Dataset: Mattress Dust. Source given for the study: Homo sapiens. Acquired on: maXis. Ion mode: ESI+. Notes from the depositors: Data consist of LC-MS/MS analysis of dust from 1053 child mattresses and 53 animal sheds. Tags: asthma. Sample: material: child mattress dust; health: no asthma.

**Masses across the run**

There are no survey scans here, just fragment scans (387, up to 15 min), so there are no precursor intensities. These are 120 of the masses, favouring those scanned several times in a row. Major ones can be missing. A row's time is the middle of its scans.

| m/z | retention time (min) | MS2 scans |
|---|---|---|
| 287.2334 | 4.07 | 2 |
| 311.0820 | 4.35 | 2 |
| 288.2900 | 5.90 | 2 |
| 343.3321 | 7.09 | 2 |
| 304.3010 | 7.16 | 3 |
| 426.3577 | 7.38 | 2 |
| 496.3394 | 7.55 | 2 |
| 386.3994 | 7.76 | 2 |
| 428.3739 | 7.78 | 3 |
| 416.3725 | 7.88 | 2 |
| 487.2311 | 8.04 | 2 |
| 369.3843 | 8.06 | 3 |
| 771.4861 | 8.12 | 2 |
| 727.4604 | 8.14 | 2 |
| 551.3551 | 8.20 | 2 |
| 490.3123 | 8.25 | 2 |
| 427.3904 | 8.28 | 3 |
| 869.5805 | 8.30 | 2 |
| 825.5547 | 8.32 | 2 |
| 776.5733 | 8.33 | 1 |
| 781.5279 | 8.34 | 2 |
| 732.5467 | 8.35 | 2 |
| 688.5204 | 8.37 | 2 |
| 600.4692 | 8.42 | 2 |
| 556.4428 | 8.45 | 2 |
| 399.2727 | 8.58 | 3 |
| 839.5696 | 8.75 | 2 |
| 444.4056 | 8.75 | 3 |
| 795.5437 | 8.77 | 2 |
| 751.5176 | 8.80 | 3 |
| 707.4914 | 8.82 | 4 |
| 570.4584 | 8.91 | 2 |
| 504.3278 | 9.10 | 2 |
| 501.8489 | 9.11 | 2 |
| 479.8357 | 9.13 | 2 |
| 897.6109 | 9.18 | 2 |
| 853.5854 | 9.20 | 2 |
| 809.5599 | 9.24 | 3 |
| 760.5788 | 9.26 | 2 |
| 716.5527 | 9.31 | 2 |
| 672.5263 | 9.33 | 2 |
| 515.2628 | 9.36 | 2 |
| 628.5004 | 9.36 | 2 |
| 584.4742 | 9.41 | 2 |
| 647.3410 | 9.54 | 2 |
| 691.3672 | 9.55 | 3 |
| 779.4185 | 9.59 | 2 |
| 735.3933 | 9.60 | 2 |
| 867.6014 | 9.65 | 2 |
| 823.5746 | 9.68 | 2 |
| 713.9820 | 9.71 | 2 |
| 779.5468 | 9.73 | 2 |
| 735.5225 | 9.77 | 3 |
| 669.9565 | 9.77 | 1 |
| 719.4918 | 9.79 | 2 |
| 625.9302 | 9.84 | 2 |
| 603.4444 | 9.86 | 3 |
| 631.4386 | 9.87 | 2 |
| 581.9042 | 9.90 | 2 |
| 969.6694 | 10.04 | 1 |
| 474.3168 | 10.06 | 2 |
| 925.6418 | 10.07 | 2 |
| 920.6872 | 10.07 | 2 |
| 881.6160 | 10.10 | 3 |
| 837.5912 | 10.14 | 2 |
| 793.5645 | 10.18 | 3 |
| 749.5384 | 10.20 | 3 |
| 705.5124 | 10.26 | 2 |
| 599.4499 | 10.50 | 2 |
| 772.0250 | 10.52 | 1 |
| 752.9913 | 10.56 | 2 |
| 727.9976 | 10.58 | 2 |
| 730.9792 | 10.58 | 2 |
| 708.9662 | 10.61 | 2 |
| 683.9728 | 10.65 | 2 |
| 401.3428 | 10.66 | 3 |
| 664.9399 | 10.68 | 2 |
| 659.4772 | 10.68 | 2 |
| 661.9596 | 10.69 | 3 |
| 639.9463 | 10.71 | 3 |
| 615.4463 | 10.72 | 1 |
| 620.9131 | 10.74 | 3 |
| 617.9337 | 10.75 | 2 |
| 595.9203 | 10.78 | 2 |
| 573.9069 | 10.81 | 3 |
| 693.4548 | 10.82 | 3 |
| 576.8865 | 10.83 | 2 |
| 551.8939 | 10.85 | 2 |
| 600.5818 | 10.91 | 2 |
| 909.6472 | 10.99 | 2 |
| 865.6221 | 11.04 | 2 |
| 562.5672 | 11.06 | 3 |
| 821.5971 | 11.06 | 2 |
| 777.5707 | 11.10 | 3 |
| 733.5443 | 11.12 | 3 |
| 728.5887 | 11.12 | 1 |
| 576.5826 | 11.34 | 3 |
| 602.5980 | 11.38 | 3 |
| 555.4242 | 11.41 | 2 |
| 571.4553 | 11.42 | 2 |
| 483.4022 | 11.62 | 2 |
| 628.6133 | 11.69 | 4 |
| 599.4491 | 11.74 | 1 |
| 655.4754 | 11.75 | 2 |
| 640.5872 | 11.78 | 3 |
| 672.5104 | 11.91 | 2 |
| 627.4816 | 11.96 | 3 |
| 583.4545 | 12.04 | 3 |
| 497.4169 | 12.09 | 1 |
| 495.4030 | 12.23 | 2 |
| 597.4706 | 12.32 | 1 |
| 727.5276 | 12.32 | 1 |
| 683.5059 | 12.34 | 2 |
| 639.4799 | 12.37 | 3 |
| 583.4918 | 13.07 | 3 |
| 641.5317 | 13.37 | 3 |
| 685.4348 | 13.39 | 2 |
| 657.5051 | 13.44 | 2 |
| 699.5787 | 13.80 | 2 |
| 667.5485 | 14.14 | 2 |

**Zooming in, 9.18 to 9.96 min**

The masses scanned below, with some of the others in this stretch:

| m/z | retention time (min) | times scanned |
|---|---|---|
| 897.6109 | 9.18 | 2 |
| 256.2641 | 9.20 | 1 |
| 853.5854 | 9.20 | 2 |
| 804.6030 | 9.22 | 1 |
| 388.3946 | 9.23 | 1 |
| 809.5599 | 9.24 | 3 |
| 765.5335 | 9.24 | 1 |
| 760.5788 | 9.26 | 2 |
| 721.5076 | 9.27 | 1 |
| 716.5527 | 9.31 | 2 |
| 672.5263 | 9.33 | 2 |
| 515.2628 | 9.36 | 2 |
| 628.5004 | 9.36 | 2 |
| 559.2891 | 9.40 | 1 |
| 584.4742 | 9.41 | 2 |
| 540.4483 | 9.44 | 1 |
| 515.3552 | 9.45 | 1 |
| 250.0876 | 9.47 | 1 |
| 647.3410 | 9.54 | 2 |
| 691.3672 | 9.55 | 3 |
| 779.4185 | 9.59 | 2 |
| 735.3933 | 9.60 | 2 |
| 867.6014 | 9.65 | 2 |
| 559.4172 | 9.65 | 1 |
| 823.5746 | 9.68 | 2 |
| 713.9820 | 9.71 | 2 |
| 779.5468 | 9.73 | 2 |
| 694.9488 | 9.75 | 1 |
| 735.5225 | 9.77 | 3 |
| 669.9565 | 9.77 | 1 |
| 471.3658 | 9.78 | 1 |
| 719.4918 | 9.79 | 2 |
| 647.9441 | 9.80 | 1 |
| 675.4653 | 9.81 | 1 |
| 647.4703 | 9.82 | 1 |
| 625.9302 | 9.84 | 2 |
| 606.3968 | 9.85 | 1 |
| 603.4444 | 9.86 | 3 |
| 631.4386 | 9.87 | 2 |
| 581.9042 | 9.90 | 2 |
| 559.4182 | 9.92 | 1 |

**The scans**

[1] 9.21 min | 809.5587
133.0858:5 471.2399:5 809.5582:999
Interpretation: C40H82NaO14+; most likely C40H82O14 as [M+Na]+. No structure assigned. Confidence 0.89. Likely class: Organooxygen compounds. This ion alone may not settle the call.

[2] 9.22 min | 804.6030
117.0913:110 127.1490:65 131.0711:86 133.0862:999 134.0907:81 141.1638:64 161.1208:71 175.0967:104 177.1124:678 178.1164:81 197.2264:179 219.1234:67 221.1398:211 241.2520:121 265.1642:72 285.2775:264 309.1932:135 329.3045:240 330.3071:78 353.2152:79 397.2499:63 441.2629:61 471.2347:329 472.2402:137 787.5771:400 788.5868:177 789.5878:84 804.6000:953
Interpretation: Appears at about the same time as scan 1, and together they fit one molecule, C40H82O14, as [M+Na]+ there and [M+NH4]+ here. Neutral losses: NH3 to 787.5771. [M+NH4]+ of C40H82O14; a weak lead is CCCCCCCCCCCCCCOCCOCCOCCOCCOCCOCCOCCOCCOCCOCCOCCOCCOCCO or something close to it. Confidence 0.50. Likely class: Organooxygen compounds.
Possible structures for C40H82O14 [M+NH4]+ (probability):
- CCCCCCCCCCCCCCOCCOCCOCCOCCOCCOCCOCCOCCOCCOCCOCCOCCOCCO, p=0.37
- other, p=0.63

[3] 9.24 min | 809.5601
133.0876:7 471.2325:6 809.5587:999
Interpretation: Appears at about the same time as scan 2, and the two masses fit one molecule, C40H82O14, as [M+NH4]+ there and [M+Na]+ here. So this ion is probably C40H82NaO14+.

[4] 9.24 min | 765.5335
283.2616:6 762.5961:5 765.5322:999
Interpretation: Ion formula probably C38H78NaO13+. This ion alone may not settle the call. Confidence 0.72.

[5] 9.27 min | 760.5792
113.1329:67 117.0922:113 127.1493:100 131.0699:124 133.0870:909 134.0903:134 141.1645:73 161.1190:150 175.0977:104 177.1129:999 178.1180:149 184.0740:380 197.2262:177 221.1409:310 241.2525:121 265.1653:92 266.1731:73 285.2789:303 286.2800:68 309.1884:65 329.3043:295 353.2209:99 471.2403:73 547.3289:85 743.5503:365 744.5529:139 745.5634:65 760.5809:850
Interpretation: Neutral losses: NH3 to 743.5503. Low-mass fragments fit 141.1645 C10H21+, 127.1493 C9H19+, 113.1329 C8H17+.

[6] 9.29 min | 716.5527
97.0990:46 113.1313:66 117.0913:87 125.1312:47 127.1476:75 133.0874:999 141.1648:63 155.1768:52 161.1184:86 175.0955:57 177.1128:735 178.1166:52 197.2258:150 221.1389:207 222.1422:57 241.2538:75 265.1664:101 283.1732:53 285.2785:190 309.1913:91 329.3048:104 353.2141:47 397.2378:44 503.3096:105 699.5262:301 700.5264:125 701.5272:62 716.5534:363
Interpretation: Neutral losses: NH3 to 699.5262. C36H78NO12+; most likely C36H74O12 as [M+NH4]+. No structure assigned. Confidence 0.87. Likely class: Organooxygen compounds.
Possible structures for C36H74O12 [M+NH4]+ (probability):
- CCCCCCCCCCCCCCOCCOCCOCCOCCOCCOCCOCCOCCOCCOCCOCCO, p=0.43
- other, p=0.57

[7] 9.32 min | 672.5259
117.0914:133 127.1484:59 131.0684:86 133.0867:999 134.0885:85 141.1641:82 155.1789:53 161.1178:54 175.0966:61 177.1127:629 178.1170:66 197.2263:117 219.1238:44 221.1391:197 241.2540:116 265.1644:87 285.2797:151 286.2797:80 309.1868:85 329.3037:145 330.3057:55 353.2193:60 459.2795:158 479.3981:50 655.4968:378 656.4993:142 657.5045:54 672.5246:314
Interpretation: Neutral losses: NH3 to 655.4968. [M+NH4]+ of C34H70O11; a weak lead is CCCCCCCCCCCCCCOCCOCCOCCOCCOCCOCCOCCOCCOCCOCCO or something close to it. Confidence 0.52. Likely class: Organooxygen compounds.

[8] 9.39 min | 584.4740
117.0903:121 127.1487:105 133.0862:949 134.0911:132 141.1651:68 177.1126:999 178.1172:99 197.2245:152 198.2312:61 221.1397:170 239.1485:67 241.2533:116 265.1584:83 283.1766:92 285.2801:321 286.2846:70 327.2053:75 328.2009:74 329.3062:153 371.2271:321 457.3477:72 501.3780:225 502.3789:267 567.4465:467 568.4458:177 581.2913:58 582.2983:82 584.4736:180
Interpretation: Neutral losses: NH3 to 567.4465. [M+NH4]+ of C30H62O9; a weak lead is CCCCCCCCCCCCCCOCCOCCOCCOCCOCCOCCOCCOCCO or something close to it. Confidence 0.51. Likely class: Organooxygen compounds.

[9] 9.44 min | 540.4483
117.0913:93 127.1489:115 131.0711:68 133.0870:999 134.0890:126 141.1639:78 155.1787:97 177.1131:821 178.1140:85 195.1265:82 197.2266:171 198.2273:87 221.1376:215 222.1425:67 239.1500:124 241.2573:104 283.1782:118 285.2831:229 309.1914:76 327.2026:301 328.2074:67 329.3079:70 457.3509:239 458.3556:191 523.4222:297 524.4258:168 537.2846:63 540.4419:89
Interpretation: Neutral losses: NH3 to 523.4222. C28H62NO8+; most likely C28H58O8 as [M+NH4]+. No structure assigned. Confidence 0.84. Likely class: Organooxygen compounds. This scan alone may not settle the call.
Possible structures for C28H58O8 [M+NH4]+ (probability):
- CCCCCCCCCCCCCCOCCOCCOCCOCCOCCOCCOCCO, p=0.36
- other, p=0.64

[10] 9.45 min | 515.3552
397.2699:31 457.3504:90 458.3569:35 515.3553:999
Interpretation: Ion formula probably C26H52NaO8+. Confidence 0.81.

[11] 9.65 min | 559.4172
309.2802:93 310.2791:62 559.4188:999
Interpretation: Ion formula probably C29H60NaO8+. This scan alone may not settle the call.

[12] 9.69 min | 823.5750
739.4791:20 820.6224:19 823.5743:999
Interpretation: C41H84NaO14+; most likely C41H84O14 as [M+Na]+. No structure assigned. Confidence 0.84. Likely class: Organooxygen compounds. This ion alone may not settle the call.

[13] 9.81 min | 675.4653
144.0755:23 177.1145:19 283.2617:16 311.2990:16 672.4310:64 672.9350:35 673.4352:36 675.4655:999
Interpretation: Ion formula probably C34H68NaO11+.

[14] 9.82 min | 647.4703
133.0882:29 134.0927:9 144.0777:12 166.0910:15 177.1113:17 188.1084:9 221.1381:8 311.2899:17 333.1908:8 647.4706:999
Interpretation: C33H68NaO10+; most likely C33H68O10 as [M+Na]+. No structure assigned.

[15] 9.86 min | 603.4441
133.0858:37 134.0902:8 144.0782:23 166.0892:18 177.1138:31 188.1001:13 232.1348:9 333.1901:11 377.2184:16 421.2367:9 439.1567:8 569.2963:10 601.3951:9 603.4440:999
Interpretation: C31H64NaO9+; most likely C31H64O9 as [M+Na]+. No structure assigned. Confidence 0.76.
Possible structures for C31H64O9 [M+Na]+ (probability):
- CCCCCCCCCCCCCCCOCCOCCOCCOCCOCCOCCOCCOCCO, p=0.28
- CCCCCCCCCCCCCOCCOCCOCCOCCOCCOCCOCCOCCOCC, p=0.16
- CCCCCCCCCCCCOCC(C)OCC(C)OCC(C)OCCOCCOCCOCCOCCO, p=0.04
- other, p=0.52

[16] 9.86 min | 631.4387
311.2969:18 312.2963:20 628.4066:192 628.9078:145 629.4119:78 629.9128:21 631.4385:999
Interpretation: Ion formula probably C32H64NaO10+.

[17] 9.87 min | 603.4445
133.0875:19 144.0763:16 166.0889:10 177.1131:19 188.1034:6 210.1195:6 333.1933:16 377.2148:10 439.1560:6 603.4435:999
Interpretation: C31H64NaO9+; most likely C31H64O9 as [M+Na]+. No structure assigned. Confidence 0.78.
Possible structures for C31H64O9 [M+Na]+ (probability):
- CCCCCCCCCCCCCCCOCCOCCOCCOCCOCCOCCOCCOCCO, p=0.28
- CCCCCCCCCCCCCOCCOCCOCCOCCOCCOCCOCCOCCOCC, p=0.16
- CCCCCCCCCCCCOCC(C)OCC(C)OCC(C)OCCOCCOCCOCCOCCO, p=0.04
- other, p=0.52

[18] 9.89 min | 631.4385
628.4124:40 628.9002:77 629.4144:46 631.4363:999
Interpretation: The ion is C32H64NaO10+. This ion alone may not settle the call.

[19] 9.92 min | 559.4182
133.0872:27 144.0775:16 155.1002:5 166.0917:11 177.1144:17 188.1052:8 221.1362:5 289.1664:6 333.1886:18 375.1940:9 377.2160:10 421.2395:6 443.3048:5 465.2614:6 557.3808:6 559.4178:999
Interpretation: C29H60NaO8+; most likely C29H60O8 as [M+Na]+. No structure assigned. Confidence 0.72. Likely class: Organooxygen compounds.
Possible structures for C29H60O8 [M+Na]+ (probability):
- CCCCCCCCCCCCCOCCOCCOCCOCCOCCOCCOCCOCC, p=0.36
- CCCCCCCCCCCCCCCOCCOCCOCCOCCOCCOCCOCCO, p=0.15
- CCCCCCCCCCCCOCCOCCOCCOCCOCCCCCOCCOCCO, p=0.04
- other, p=0.45

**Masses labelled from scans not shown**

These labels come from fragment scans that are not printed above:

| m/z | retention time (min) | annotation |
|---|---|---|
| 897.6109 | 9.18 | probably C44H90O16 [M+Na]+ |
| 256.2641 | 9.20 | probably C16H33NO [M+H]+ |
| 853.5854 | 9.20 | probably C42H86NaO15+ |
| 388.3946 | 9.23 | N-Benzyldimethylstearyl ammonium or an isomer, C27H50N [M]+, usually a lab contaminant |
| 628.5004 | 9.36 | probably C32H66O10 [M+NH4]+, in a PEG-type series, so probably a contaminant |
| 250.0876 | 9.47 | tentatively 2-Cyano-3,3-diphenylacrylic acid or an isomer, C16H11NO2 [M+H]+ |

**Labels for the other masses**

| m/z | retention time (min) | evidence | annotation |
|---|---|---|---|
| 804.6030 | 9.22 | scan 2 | tentatively CCCCCCCCCCCCCCOCCOCCOCCOCCOCCOCCOCCOCCOCCOCCOCCOCCOCCO or an isomer, C40H82O14 [M+NH4]+, usually a lab contaminant |
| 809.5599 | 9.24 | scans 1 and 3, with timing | probably [M+Na]+ of the molecule that gives 804.6030 (C40H82O14), usually a lab contaminant |
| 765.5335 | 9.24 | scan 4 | tentatively C38H78NaO13+ |
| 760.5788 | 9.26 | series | likely a PEG-type polymer or detergent, in a series 44.026 Da apart in neutral mass |
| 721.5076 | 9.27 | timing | probably [M+Na]+ of the molecule that gives 716.5527 (C36H74O12), in a PEG-type series, so probably a contaminant |
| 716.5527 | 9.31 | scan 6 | probably C36H74O12 [M+NH4]+, in a PEG-type series, so probably a contaminant |
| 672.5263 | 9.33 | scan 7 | tentatively CCCCCCCCCCCCCCOCCOCCOCCOCCOCCOCCOCCOCCOCCOCCO or an isomer, C34H70O11 [M+NH4]+, usually a lab contaminant |
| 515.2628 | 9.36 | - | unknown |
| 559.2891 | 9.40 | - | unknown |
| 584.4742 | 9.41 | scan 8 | tentatively CCCCCCCCCCCCCCOCCOCCOCCOCCOCCOCCOCCOCCO or an isomer, C30H62O9 [M+NH4]+, usually a lab contaminant |
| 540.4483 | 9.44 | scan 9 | probably C28H58O8 [M+NH4]+, in a PEG-type series, so probably a contaminant |
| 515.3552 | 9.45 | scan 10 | tentatively C26H52NaO8+ |
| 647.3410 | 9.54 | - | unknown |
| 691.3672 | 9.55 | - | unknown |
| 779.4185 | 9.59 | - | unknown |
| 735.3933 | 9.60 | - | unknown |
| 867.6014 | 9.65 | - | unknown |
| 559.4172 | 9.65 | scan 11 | tentatively C29H60NaO8+ |
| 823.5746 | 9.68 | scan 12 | probably C41H84O14 [M+Na]+ |
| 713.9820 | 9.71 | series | likely a PEG-type polymer or detergent, in a series 44.026 Da apart in neutral mass |
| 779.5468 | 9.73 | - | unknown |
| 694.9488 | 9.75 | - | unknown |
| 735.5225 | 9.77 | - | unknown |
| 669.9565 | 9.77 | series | likely a PEG-type polymer or detergent, in a series 44.026 Da apart in neutral mass |
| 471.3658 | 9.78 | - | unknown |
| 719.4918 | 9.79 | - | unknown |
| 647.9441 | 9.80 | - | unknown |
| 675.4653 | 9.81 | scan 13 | tentatively C34H68NaO11+ |
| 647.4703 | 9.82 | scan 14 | probably C33H68O10 [M+Na]+ |
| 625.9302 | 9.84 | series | likely a PEG-type polymer or detergent, in a series 44.026 Da apart in neutral mass |
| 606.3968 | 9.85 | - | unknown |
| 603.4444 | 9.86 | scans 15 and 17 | probably C31H64O9 [M+Na]+ |
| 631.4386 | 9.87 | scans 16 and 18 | tentatively C32H64NaO10+ |
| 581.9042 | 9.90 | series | likely a PEG-type polymer or detergent, in a series 44.026 Da apart in neutral mass |
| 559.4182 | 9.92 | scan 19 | probably C29H60O8 [M+Na]+ |

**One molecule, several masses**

- At 9.22 min, 2 masses probably come from one molecule, tentatively CCCCCCCCCCCCCCOCCOCCOCCOCCOCCOCCOCCOCCOCCOCCOCCOCCOCCO or an isomer (C40H82O14), usually a lab contaminant: 804.6030 [M+NH4]+ and 809.5599 [M+Na]+.
- At 9.31 min, 2 masses probably come from one molecule, C36H74O12, in a PEG-type series, so probably a contaminant: 716.5527 [M+NH4]+ and 721.5076 [M+Na]+.